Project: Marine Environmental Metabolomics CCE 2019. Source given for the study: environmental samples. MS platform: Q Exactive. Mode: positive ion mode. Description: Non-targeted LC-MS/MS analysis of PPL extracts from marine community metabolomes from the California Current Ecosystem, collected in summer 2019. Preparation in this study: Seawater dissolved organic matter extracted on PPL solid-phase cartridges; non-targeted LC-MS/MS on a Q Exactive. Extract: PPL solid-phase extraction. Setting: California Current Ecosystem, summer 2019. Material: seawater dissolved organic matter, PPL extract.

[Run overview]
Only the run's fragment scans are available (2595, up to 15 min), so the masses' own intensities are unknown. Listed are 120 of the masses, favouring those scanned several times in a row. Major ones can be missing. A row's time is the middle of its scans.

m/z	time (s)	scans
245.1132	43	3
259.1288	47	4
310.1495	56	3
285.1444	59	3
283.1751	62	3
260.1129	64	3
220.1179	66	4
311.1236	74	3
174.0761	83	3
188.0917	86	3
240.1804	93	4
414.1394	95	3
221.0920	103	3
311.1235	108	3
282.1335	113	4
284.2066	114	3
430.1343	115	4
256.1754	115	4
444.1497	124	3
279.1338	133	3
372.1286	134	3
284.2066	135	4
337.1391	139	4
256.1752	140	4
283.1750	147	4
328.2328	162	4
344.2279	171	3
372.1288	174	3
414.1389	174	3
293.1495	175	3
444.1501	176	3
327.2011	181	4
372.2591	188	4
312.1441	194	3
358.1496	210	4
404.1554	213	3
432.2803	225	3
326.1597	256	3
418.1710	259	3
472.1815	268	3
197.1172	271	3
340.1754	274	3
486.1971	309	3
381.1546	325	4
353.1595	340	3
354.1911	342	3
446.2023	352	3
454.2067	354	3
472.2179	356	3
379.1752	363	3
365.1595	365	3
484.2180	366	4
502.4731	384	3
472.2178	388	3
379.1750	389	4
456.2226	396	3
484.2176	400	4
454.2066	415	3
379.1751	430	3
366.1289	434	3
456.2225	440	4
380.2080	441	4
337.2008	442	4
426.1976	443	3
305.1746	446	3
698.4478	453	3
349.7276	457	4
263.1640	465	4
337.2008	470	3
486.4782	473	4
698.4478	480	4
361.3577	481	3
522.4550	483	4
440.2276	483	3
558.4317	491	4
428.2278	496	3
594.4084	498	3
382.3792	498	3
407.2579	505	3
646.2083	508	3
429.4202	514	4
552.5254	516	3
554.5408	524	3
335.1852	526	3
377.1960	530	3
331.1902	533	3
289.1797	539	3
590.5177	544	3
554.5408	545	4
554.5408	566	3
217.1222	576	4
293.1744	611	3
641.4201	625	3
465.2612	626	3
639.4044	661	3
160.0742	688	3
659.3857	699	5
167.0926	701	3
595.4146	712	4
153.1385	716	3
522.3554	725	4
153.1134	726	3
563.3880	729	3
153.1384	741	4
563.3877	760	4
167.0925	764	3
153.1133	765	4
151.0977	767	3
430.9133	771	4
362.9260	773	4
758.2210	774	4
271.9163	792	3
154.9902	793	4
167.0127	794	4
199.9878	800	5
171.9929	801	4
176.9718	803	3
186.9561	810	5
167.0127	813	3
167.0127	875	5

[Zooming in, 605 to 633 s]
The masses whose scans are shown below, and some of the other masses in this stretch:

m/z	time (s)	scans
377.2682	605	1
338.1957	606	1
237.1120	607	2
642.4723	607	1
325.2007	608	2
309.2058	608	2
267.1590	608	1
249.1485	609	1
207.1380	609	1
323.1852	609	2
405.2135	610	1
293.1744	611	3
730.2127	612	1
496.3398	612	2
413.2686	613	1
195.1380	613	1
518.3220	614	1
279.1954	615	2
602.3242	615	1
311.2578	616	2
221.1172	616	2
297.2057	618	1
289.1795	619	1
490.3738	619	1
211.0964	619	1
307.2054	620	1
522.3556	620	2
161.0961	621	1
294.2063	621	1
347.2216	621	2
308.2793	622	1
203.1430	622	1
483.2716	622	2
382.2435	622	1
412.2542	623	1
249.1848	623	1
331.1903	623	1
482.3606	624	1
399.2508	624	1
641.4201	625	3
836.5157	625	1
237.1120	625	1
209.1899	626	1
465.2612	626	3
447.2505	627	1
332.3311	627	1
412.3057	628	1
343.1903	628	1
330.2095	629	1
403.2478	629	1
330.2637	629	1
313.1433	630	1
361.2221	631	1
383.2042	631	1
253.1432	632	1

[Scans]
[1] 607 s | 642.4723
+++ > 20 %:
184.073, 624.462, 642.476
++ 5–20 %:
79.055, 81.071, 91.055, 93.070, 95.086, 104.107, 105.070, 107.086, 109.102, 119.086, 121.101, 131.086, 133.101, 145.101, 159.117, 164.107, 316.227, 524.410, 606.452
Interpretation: The ion is best explained as C39H64NO6+.
Peak formulas, by exact mass:
m/z 79.055 C6H7+
m/z 81.071 C6H9+
m/z 91.055 C7H7+
m/z 93.070 C7H9+
m/z 95.086 C7H11+
m/z 104.107 C5H14NO+
m/z 105.070 C8H9+
m/z 107.086 C8H11+
m/z 109.102 C8H13+
m/z 119.086 C9H11+
m/z 121.101 C9H13+
m/z 131.086 C10H11+
m/z 133.101 C10H13+
m/z 145.101 C11H13+
m/z 159.117 C12H15+
m/z 164.107 C10H14NO+
m/z 524.410 C34H54NO3+
m/z 606.452 C39H60NO4+ (loss of 2 H2O)
m/z 624.462 C39H62NO5+ (loss of H2O)
m/z 642.476 C39H64NO6+ (precursor)

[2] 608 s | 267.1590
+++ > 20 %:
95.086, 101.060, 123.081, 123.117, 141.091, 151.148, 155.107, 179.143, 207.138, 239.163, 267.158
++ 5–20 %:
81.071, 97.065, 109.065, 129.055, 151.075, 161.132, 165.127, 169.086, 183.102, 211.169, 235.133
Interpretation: The ion is C15H23O4+.
Peak formulas, by exact mass:
m/z 81.071 C6H9+
m/z 95.086 C7H11+
m/z 97.065 C6H9O+
m/z 101.060 C5H9O2+
m/z 109.065 C7H9O+
m/z 123.081 C8H11O+
m/z 123.117 C9H15+
m/z 129.055 C6H9O3+
m/z 141.091 C8H13O2+
m/z 151.075 C9H11O2+
m/z 151.148 C11H19+
m/z 155.107 C9H15O2+
m/z 161.132 C12H17+
m/z 165.127 C11H17O+
m/z 169.086 C9H13O3+ (loss of C6H10O)
m/z 179.143 C12H19O+ (loss of C3H4O3)
m/z 183.102 C10H15O3+ (loss of C5H8O)
m/z 207.138 C13H19O2+ (loss of C2H4O2)
m/z 211.169 C13H23O2+ (loss of C2O2)
m/z 235.133 C14H19O3+ (loss of CH4O)
m/z 267.158 C15H23O4+ (precursor)

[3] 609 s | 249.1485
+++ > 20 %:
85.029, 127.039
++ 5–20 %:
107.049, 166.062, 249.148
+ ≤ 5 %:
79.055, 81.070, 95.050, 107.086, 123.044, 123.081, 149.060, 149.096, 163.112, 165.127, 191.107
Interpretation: The ion is C15H21O3+.
Peak formulas, by exact mass:
m/z 85.029 C4H5O2+
m/z 107.049 C7H7O+
m/z 127.039 C6H7O3+
m/z 149.060 C9H9O2+
m/z 249.148 C15H21O3+ (precursor)

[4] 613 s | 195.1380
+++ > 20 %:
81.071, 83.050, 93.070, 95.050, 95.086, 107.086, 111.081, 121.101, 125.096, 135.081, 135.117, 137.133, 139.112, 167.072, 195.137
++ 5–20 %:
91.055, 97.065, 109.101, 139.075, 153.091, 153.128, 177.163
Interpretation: Ion C12H19O2+, likely [M+H]+ of C12H18O2; structure open.
Peak formulas, by exact mass:
m/z 81.071 C6H9+
m/z 83.050 C5H7O+
m/z 91.055 C7H7+
m/z 93.070 C7H9+
m/z 95.050 C6H7O+
m/z 95.086 C7H11+
m/z 97.065 C6H9O+ (loss of C6H10O)
m/z 107.086 C8H11+ (loss of C4H8O2)
m/z 109.101 C8H13+ (loss of C4H6O2)
m/z 111.081 C7H11O+ (loss of C5H8O)
m/z 121.101 C9H13+ (loss of C3H6O2)
m/z 125.096 C8H13O+ (loss of C4H6O)
m/z 135.081 C9H11O+ (loss of C3H8O)
m/z 135.117 C10H15+ (loss of C2H4O2)
m/z 137.133 C10H17+ (loss of C2H2O2)
m/z 139.075 C8H11O2+ (loss of C4H8)
m/z 139.112 C9H15O+ (loss of C3H4O)
m/z 153.091 C9H13O2+ (loss of C3H6)
m/z 153.128 C10H17O+ (loss of C2H2O)
m/z 195.137 C12H19O2+ (precursor)

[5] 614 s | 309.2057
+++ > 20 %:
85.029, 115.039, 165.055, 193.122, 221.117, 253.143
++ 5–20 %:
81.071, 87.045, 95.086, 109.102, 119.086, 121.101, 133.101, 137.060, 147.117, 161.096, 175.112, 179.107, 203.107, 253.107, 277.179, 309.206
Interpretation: Ion C18H29O4+, likely [M+H]+ of C18H28O4; structure open.
Peak formulas, by exact mass:
m/z 81.071 C6H9+
m/z 85.029 C4H5O2+
m/z 87.045 C4H7O2+
m/z 95.086 C7H11+
m/z 109.102 C8H13+
m/z 115.039 C5H7O3+
m/z 119.086 C9H11+
m/z 121.101 C9H13+
m/z 133.101 C10H13+
m/z 137.060 C8H9O2+
m/z 147.117 C11H15+
m/z 161.096 C11H13O+
m/z 165.055 C9H9O3+
m/z 175.112 C12H15O+
m/z 179.107 C11H15O2+
m/z 193.122 C12H17O2+
m/z 221.117 C13H17O3+ (loss of C5H12O)
m/z 253.143 C14H21O4+ (loss of C4H8)
m/z 309.206 C18H29O4+ (precursor)

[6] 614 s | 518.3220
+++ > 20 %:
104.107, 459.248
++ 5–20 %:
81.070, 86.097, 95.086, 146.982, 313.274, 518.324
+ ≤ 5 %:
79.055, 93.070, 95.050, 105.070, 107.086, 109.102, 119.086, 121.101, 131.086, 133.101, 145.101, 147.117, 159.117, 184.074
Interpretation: [M+Na]+ of C24H50NO7P. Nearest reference: LPC 16:0; the fit is partial. Branching and the place of the chain on the backbone are not determined. Class: lysophosphatidylcholine.
Peak formulas, by exact mass:
m/z 81.070 C6H9+
m/z 86.097 C5H12N+
m/z 95.086 C7H11+
m/z 104.107 C5H14NO+
m/z 109.102 C8H13+
m/z 146.982 C2H5NaO4P+
m/z 313.274 C19H37O3+
m/z 459.248 C21H41NaO7P+ (loss of C3H9N)
m/z 518.324 C24H50NNaO7P+ (precursor)

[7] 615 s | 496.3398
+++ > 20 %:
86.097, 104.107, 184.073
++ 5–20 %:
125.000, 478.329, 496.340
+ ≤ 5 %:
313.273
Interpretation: Comes out with scan 6, and the two masses fit one molecule, C24H50NO7P, as [M+Na]+ there and [M+H]+ here. Fragments are those of a lysophosphatidylcholine. Mass fits LPC 16:0, C24H50NO7P, as [M+H]+.
Peak formulas, by exact mass:
m/z 86.097 C5H12N+
m/z 104.107 C5H14NO+
m/z 125.000 C2H6O4P+
m/z 184.073 C5H15NO4P+
m/z 478.329 C24H49NO6P+ (loss of H2O)
m/z 496.340 C24H51NO7P+ (precursor)

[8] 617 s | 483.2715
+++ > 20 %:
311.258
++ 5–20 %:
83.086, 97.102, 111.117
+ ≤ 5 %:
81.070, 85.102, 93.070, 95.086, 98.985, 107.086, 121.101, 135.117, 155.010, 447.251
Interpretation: Ion C22H44O9P+, likely [M+H]+ of C22H43O9P; structure open. Class: Glycerophospholipids.
Peak formulas, by exact mass:
m/z 81.070 C6H9+
m/z 83.086 C6H11+
m/z 97.102 C7H13+
m/z 111.117 C8H15+
m/z 155.010 C3H8O5P+
m/z 311.258 C19H35O3+

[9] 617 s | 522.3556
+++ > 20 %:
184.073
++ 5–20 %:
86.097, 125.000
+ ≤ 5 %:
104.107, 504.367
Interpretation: Level 3: LPC 18:1 | C26H52NO7P | [M+H]+.
Peak formulas, by exact mass:
m/z 86.097 C5H12N+
m/z 125.000 C2H6O4P+
m/z 184.073 C5H15NO4P+

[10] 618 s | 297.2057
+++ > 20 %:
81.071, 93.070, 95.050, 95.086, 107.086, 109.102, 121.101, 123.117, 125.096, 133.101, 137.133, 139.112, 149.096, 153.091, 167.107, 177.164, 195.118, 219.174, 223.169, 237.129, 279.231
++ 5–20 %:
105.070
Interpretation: The ion is C17H29O4+.
Peak formulas, by exact mass:
m/z 81.071 C6H9+
m/z 93.070 C7H9+
m/z 95.050 C6H7O+
m/z 95.086 C7H11+
m/z 105.070 C8H9+
m/z 107.086 C8H11+
m/z 109.102 C8H13+
m/z 121.101 C9H13+
m/z 123.117 C9H15+
m/z 125.096 C8H13O+
m/z 133.101 C10H13+
m/z 137.133 C10H17+
m/z 139.112 C9H15O+
m/z 149.096 C10H13O+
m/z 153.091 C9H13O2+
m/z 167.107 C10H15O2+
m/z 177.164 C13H21+
m/z 195.118 C15H15+
m/z 219.174 C15H23O+ (loss of C2H6O3)
m/z 223.169 C14H23O2+ (loss of C3H6O2)

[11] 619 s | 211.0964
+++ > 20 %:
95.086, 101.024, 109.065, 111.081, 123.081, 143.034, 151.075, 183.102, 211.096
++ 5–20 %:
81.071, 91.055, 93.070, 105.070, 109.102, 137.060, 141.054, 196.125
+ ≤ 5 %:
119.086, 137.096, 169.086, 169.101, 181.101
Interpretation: The ion is C11H15O4+.
Peak formulas, by exact mass:
m/z 81.071 C6H9+
m/z 91.055 C7H7+
m/z 93.070 C7H9+
m/z 95.086 C7H11+
m/z 101.024 C4H5O3+
m/z 105.070 C8H9+
m/z 109.065 C7H9O+
m/z 109.102 C8H13+
m/z 111.081 C7H11O+
m/z 119.086 C9H11+ (loss of C2H4O4)
m/z 123.081 C8H11O+ (loss of C3H4O3)
m/z 137.060 C8H9O2+ (loss of C3H6O2)
m/z 137.096 C9H13O+ (loss of C2H2O3)
m/z 141.054 C7H9O3+ (loss of C4H6O)
m/z 143.034 C6H7O4+ (loss of C5H8)
m/z 151.075 C9H11O2+ (loss of C2H4O2)
m/z 169.086 C9H13O3+ (loss of C2H2O)
m/z 183.102 C10H15O3+ (loss of CO)
m/z 211.096 C11H15O4+ (precursor)

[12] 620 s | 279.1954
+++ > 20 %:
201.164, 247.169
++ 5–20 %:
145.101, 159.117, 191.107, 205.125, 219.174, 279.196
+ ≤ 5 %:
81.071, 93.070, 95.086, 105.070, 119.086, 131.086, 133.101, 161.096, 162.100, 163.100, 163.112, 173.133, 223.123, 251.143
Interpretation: The ion is C17H27O3+.
Peak formulas, by exact mass:
m/z 131.086 C10H11+
m/z 145.101 C11H13+
m/z 159.117 C12H15+
m/z 191.107 C12H15O2+ (loss of C5H12O)
m/z 201.164 C15H21+ (loss of C2H6O3)
m/z 219.174 C15H23O+ (loss of C2H4O2)
m/z 247.169 C16H23O2+ (loss of CH4O)
m/z 279.196 C17H27O3+ (precursor)

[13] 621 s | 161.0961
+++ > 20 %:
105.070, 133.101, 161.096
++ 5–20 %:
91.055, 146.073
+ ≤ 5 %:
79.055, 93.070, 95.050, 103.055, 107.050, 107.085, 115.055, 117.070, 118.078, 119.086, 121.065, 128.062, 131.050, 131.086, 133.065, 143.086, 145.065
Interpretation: Level 3: related to the [M+H]+ ion of 4-Phenyl-3-buten-2-one, CC(=O)C=Cc1ccccc1, with +CH2 (+14.0157 Da). Formula C11H12O, [M+H]+. Likely change: one more CH2 (methylated form or homolog). Treat the relationship as a lead only.
Peak formulas, by exact mass:
m/z 79.055 C6H7+ (loss of C5H6O)
m/z 91.055 C7H7+ (loss of C4H6O)
m/z 93.070 C7H9+ (loss of C4H4O)
m/z 95.050 C6H7O+ (loss of C5H6)
m/z 103.055 C8H7+ (loss of C3H6O)
m/z 105.070 C8H9+ (loss of C3H4O)
m/z 107.050 C7H7O+ (loss of C4H6)
m/z 107.085 C8H11+ (loss of C3H2O)
m/z 115.055 C9H7+ (loss of C2H6O)
m/z 117.070 C9H9+ (loss of C2H4O)
m/z 119.086 C9H11+ (loss of C2H2O)
m/z 121.065 C8H9O+ (loss of C3H4)
m/z 131.050 C9H7O+ (loss of C2H6)
m/z 131.086 C10H11+ (loss of CH2O)
m/z 133.101 C10H13+ (loss of CO)
m/z 143.086 C11H11+ (loss of H2O)
m/z 145.065 C10H9O+ (loss of CH4)
m/z 146.073 C10H10O+•
m/z 161.096 C11H13O+ (precursor)

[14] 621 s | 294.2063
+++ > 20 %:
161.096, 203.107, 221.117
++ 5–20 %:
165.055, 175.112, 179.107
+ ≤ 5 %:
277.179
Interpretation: The ion is C17H28NO3+. Class: Benzene and substituted derivatives.
Peak formulas, by exact mass:
m/z 161.096 C11H13O+
m/z 165.055 C9H9O3+
m/z 175.112 C12H15O+
m/z 179.107 C11H15O2+
m/z 221.117 C13H17O3+ (loss of C4H11N)

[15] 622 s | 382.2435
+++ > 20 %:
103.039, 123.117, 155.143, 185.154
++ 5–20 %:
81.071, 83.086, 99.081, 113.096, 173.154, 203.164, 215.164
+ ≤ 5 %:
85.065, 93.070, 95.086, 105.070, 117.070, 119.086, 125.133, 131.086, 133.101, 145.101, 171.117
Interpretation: Ion C17H36NO8+, likely [M+NH4]+ of C17H32O8; structure open.
Peak formulas, by exact mass:
m/z 81.071 C6H9+
m/z 83.086 C6H11+
m/z 99.081 C6H11O+
m/z 103.039 C4H7O3+
m/z 113.096 C7H13O+
m/z 123.117 C9H15+
m/z 125.133 C9H17+
m/z 155.143 C10H19O+
m/z 173.154 C10H21O2+
m/z 185.154 C11H21O2+
m/z 203.164 C11H23O3+
m/z 215.164 C12H23O3+

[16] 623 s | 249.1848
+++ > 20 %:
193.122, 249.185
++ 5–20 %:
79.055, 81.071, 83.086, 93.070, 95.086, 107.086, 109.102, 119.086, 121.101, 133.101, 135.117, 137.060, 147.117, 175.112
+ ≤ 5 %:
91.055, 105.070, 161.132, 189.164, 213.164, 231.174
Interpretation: The ion is C16H25O2+.
Peak formulas, by exact mass:
m/z 79.055 C6H7+
m/z 81.071 C6H9+
m/z 83.086 C6H11+
m/z 91.055 C7H7+
m/z 93.070 C7H9+
m/z 95.086 C7H11+
m/z 105.070 C8H9+
m/z 107.086 C8H11+
m/z 109.102 C8H13+
m/z 119.086 C9H11+
m/z 121.101 C9H13+
m/z 133.101 C10H13+
m/z 135.117 C10H15+
m/z 137.060 C8H9O2+
m/z 147.117 C11H15+
m/z 161.132 C12H17+ (loss of C4H8O2)
m/z 175.112 C12H15O+ (loss of C4H10O)
m/z 189.164 C14H21+ (loss of C2H4O2)
m/z 193.122 C12H17O2+ (loss of C4H8)
m/z 213.164 C16H21+ (loss of 2 H2O)
m/z 231.174 C16H23O+ (loss of H2O)
m/z 249.185 C16H25O2+ (precursor)

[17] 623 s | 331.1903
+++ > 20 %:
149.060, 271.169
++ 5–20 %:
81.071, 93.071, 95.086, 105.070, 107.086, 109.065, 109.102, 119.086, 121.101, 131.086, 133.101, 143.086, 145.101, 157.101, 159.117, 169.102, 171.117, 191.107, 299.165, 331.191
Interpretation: Ion C20H27O4+, likely [M+H]+ of C20H26O4; structure open.
Peak formulas, by exact mass:
m/z 81.071 C6H9+
m/z 93.071 C7H9+
m/z 95.086 C7H11+
m/z 105.070 C8H9+
m/z 107.086 C8H11+
m/z 109.065 C7H9O+
m/z 109.102 C8H13+
m/z 119.086 C9H11+
m/z 121.101 C9H13+
m/z 131.086 C10H11+
m/z 133.101 C10H13+
m/z 143.086 C11H11+
m/z 145.101 C11H13+
m/z 149.060 C9H9O2+
m/z 157.101 C12H13+
m/z 159.117 C12H15+
m/z 169.102 C13H13+
m/z 171.117 C13H15+
m/z 191.107 C12H15O2+
m/z 271.169 C18H23O2+ (loss of C2H4O2)
m/z 299.165 C19H23O3+ (loss of CH4O)
m/z 331.191 C20H27O4+ (precursor)

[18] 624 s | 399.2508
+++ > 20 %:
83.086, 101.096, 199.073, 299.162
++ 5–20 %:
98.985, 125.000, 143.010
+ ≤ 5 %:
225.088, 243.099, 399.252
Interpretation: Tri(butoxyethyl)phosphate, C18H39O7P, [M+H]+, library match (level 2). SMILES CCCCOCCOP(=O)(OCCOCCCC)OCCOCCCC. Compound class: Organic acids and derivatives > Organic phosphoric acids and derivatives.
Peak formulas, by exact mass:
m/z 83.086 C6H11+
m/z 98.985 H4O4P+
m/z 101.096 C6H13O+ from *CCOCCCC
m/z 125.000 C2H6O4P+
m/z 143.010 C2H8O5P+
m/z 199.073 C6H16O5P+
m/z 225.088 C8H18O5P+
m/z 243.099 C8H20O6P+
m/z 299.162 C12H28O6P+ from *OP(=O)(OCCOCCCC)OCCOCCCC
m/z 399.252 C18H40O7P+ (precursor)

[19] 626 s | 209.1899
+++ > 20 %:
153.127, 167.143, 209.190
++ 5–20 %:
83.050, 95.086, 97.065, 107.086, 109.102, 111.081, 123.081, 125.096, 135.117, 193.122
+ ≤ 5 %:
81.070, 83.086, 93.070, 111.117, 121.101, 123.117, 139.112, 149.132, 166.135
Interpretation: The ion is C14H25O+.
Peak formulas, by exact mass:
m/z 81.070 C6H9+
m/z 83.050 C5H7O+
m/z 83.086 C6H11+
m/z 93.070 C7H9+
m/z 95.086 C7H11+
m/z 97.065 C6H9O+
m/z 107.086 C8H11+
m/z 109.102 C8H13+
m/z 111.081 C7H11O+ (loss of C7H14)
m/z 111.117 C8H15+ (loss of C6H10O)
m/z 121.101 C9H13+ (loss of C5H12O)
m/z 123.081 C8H11O+ (loss of C6H14)
m/z 123.117 C9H15+ (loss of C5H10O)
m/z 125.096 C8H13O+ (loss of C6H12)
m/z 135.117 C10H15+ (loss of C4H10O)
m/z 139.112 C9H15O+ (loss of C5H10)
m/z 149.132 C11H17+ (loss of C3H8O)
m/z 153.127 C10H17O+ (loss of C4H8)
m/z 167.143 C11H19O+ (loss of C3H6)
m/z 209.190 C14H25O+ (precursor)

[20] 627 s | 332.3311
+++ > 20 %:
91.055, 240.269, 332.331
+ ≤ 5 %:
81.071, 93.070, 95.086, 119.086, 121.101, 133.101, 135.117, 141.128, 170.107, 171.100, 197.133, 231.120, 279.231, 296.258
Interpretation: [M]+ of C23H42N: Benzyl-dimethyl-tetradecylammonium, CCCCCCCCCCCCCC[N+](C)(C)Cc1ccccc1, or an isomer much like it. Class: Benzene and substituted derivatives.
Peak formulas, by exact mass:
m/z 81.071 C6H9+
m/z 91.055 C7H7+
m/z 240.269 C16H34N+ (loss of C7H8)
m/z 332.331 C23H42N+ (precursor)

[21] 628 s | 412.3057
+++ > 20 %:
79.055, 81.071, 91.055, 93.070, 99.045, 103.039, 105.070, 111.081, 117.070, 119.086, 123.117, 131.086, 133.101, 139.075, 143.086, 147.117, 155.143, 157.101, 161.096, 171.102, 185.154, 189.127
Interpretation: The ion is C23H42NO5+.
Peak formulas, by exact mass:
m/z 79.055 C6H7+
m/z 81.071 C6H9+
m/z 91.055 C7H7+
m/z 93.070 C7H9+
m/z 99.045 C5H7O2+
m/z 103.039 C4H7O3+
m/z 105.070 C8H9+
m/z 111.081 C7H11O+
m/z 117.070 C9H9+
m/z 119.086 C9H11+
m/z 123.117 C9H15+
m/z 131.086 C10H11+
m/z 133.101 C10H13+
m/z 139.075 C8H11O2+
m/z 143.086 C11H11+
m/z 147.117 C11H15+
m/z 155.143 C10H19O+
m/z 157.101 C12H13+
m/z 161.096 C11H13O+
m/z 171.102 C9H15O3+
m/z 185.154 C11H21O2+
m/z 189.127 C13H17O+

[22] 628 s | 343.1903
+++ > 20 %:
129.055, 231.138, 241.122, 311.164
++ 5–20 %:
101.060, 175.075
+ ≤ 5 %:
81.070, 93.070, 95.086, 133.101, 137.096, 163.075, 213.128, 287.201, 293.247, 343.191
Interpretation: Ion C21H27O4+, likely [M+H]+ of C21H26O4; structure open.
Peak formulas, by exact mass:
m/z 95.086 C7H11+
m/z 101.060 C5H9O2+
m/z 129.055 C6H9O3+
m/z 175.075 C11H11O2+
m/z 231.138 C15H19O2+
m/z 241.122 C16H17O2+
m/z 287.201 C19H27O2+ (loss of C2O2)
m/z 311.164 C20H23O3+ (loss of CH4O)
m/z 343.191 C21H27O4+ (precursor)

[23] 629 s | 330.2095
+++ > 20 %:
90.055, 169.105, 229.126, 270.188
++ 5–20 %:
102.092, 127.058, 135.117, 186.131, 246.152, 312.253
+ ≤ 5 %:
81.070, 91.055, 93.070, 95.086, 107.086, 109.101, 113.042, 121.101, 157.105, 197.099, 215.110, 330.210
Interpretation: Ion C17H32NO3S+, likely [M+H]+ of C17H31NO3S; structure open.
Peak formulas, by exact mass:
m/z 90.055 C3H8NO2+
m/z 91.055 C7H7+
m/z 93.070 C7H9+
m/z 102.092 C5H12NO+
m/z 113.042 C6H9S+
m/z 127.058 C7H11S+
m/z 135.117 C10H15+
m/z 169.105 C10H17S+
m/z 186.131 C10H20NS+
m/z 229.126 C12H21O2S+
m/z 246.152 C12H24NO2S+ (loss of C5H8O)
m/z 270.188 C15H28NOS+ (loss of C2H4O2)
m/z 330.210 C17H32NO3S+ (precursor)

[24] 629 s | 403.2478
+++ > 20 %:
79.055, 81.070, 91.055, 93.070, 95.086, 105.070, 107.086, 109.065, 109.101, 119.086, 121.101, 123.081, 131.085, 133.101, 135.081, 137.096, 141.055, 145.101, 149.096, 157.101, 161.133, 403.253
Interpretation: The ion is C24H35O5+.
Peak formulas, by exact mass:
m/z 79.055 C6H7+
m/z 81.070 C6H9+
m/z 91.055 C7H7+
m/z 93.070 C7H9+
m/z 95.086 C7H11+
m/z 105.070 C8H9+
m/z 107.086 C8H11+
m/z 109.065 C7H9O+
m/z 109.101 C8H13+
m/z 119.086 C9H11+
m/z 121.101 C9H13+
m/z 123.081 C8H11O+
m/z 131.085 C10H11+
m/z 133.101 C10H13+
m/z 135.081 C9H11O+
m/z 137.096 C9H13O+
m/z 141.055 C7H9O3+
m/z 145.101 C11H13+
m/z 149.096 C10H13O+
m/z 157.101 C12H13+
m/z 161.133 C12H17+
m/z 403.253 C24H35O5+ (precursor)

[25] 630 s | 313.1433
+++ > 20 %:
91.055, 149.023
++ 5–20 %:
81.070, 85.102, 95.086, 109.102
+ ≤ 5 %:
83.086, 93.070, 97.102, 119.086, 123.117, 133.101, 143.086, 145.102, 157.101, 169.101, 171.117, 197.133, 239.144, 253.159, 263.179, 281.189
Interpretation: The ion is C19H21O4+. Class: Benzene and substituted derivatives.
Peak formulas, by exact mass:
m/z 81.070 C6H9+
m/z 83.086 C6H11+
m/z 85.102 C6H13+
m/z 91.055 C7H7+
m/z 95.086 C7H11+
m/z 109.102 C8H13+
m/z 143.086 C11H11+
m/z 149.023 C8H5O3+

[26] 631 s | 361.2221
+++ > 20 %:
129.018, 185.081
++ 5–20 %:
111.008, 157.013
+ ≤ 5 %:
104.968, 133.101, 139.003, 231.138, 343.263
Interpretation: [M+H]+ of Tributyl citrate (C18H32O7); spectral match. CCCCOC(=O)CC(O)(CC(=O)OCCCC)C(=O)OCCCC Regioisomers cannot be ruled out by MS2. (Organic acids and derivatives > Carboxylic acids and derivatives).
Peak formulas, by exact mass:
m/z 111.008 C5H3O3+
m/z 129.018 C5H5O4+
m/z 157.013 C6H5O5+
m/z 185.081 C9H13O4+

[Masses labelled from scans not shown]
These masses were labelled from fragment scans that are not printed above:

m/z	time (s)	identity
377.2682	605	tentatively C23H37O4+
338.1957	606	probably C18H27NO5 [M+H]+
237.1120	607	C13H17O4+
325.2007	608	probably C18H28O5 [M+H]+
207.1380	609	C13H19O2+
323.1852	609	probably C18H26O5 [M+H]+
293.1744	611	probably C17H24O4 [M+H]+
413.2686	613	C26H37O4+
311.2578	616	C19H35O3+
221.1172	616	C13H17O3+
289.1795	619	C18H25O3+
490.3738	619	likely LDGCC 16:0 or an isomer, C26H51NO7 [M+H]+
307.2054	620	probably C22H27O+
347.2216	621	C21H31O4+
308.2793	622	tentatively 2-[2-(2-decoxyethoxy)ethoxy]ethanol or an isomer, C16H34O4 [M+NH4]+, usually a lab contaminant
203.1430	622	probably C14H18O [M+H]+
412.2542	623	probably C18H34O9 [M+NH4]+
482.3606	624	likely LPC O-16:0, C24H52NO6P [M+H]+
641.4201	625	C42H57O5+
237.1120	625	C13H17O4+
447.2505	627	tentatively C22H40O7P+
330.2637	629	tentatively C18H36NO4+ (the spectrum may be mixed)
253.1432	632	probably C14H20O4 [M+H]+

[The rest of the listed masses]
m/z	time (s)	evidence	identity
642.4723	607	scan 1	C39H64NO6+
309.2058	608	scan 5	probably C18H28O4 [M+H]+
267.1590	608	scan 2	C15H23O4+
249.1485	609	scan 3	C15H21O3+
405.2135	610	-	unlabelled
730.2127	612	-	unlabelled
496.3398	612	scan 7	LPC 16:0, C24H50NO7P [M+H]+
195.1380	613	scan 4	probably C12H18O2 [M+H]+
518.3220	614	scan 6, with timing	probably [M+Na]+ of the molecule that gives 496.3398 (LPC 16:0)
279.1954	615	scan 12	C17H27O3+
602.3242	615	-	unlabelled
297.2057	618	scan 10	C17H29O4+
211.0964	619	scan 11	C11H15O4+
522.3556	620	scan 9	LPC 18:1, C26H52NO7P [M+H]+
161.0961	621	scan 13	probably C11H12O [M+H]+
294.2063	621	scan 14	C17H28NO3+
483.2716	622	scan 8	probably C22H43O9P [M+H]+
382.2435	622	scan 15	probably C17H32O8 [M+NH4]+
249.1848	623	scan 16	C16H25O2+
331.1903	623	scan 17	probably C20H26O4 [M+H]+
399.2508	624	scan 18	putatively Tri(butoxyethyl)phosphate, C18H39O7P [M+H]+, usually a lab contaminant
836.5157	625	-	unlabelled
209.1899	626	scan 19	C14H25O+
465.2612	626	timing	probably [M+H-H2O]+ of the molecule that gives 483.2716 (C22H43O9P)
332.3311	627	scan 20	Benzyl-dimethyl-tetradecylammonium or an isomer, C23H42N [M]+, usually a lab contaminant
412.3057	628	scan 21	C23H42NO5+
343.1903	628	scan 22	probably C21H26O4 [M+H]+
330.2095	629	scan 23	probably C17H31NO3S [M+H]+
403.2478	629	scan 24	C24H35O5+
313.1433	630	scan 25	C19H21O4+
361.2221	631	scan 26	putatively Tributyl citrate, C18H32O7 [M+H]+, usually a lab contaminant
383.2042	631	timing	probably [M+Na]+ of the molecule that gives 361.2221 (putatively Tributyl citrate), usually a lab contaminant

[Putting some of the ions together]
- At 612 s, 2 masses probably come from one molecule, LPC 16:0 (C24H50NO7P): 496.3398 [M+H]+ and 518.3220 [M+Na]+.
- At 622 s, 2 masses probably come from one molecule, C22H43O9P: 483.2716 [M+H]+ and 465.2612 [M+H-H2O]+.
- At 631 s, 2 masses probably come from one molecule, putatively Tributyl citrate (C18H32O7), usually a lab contaminant: 361.2221 [M+H]+ and 383.2042 [M+Na]+.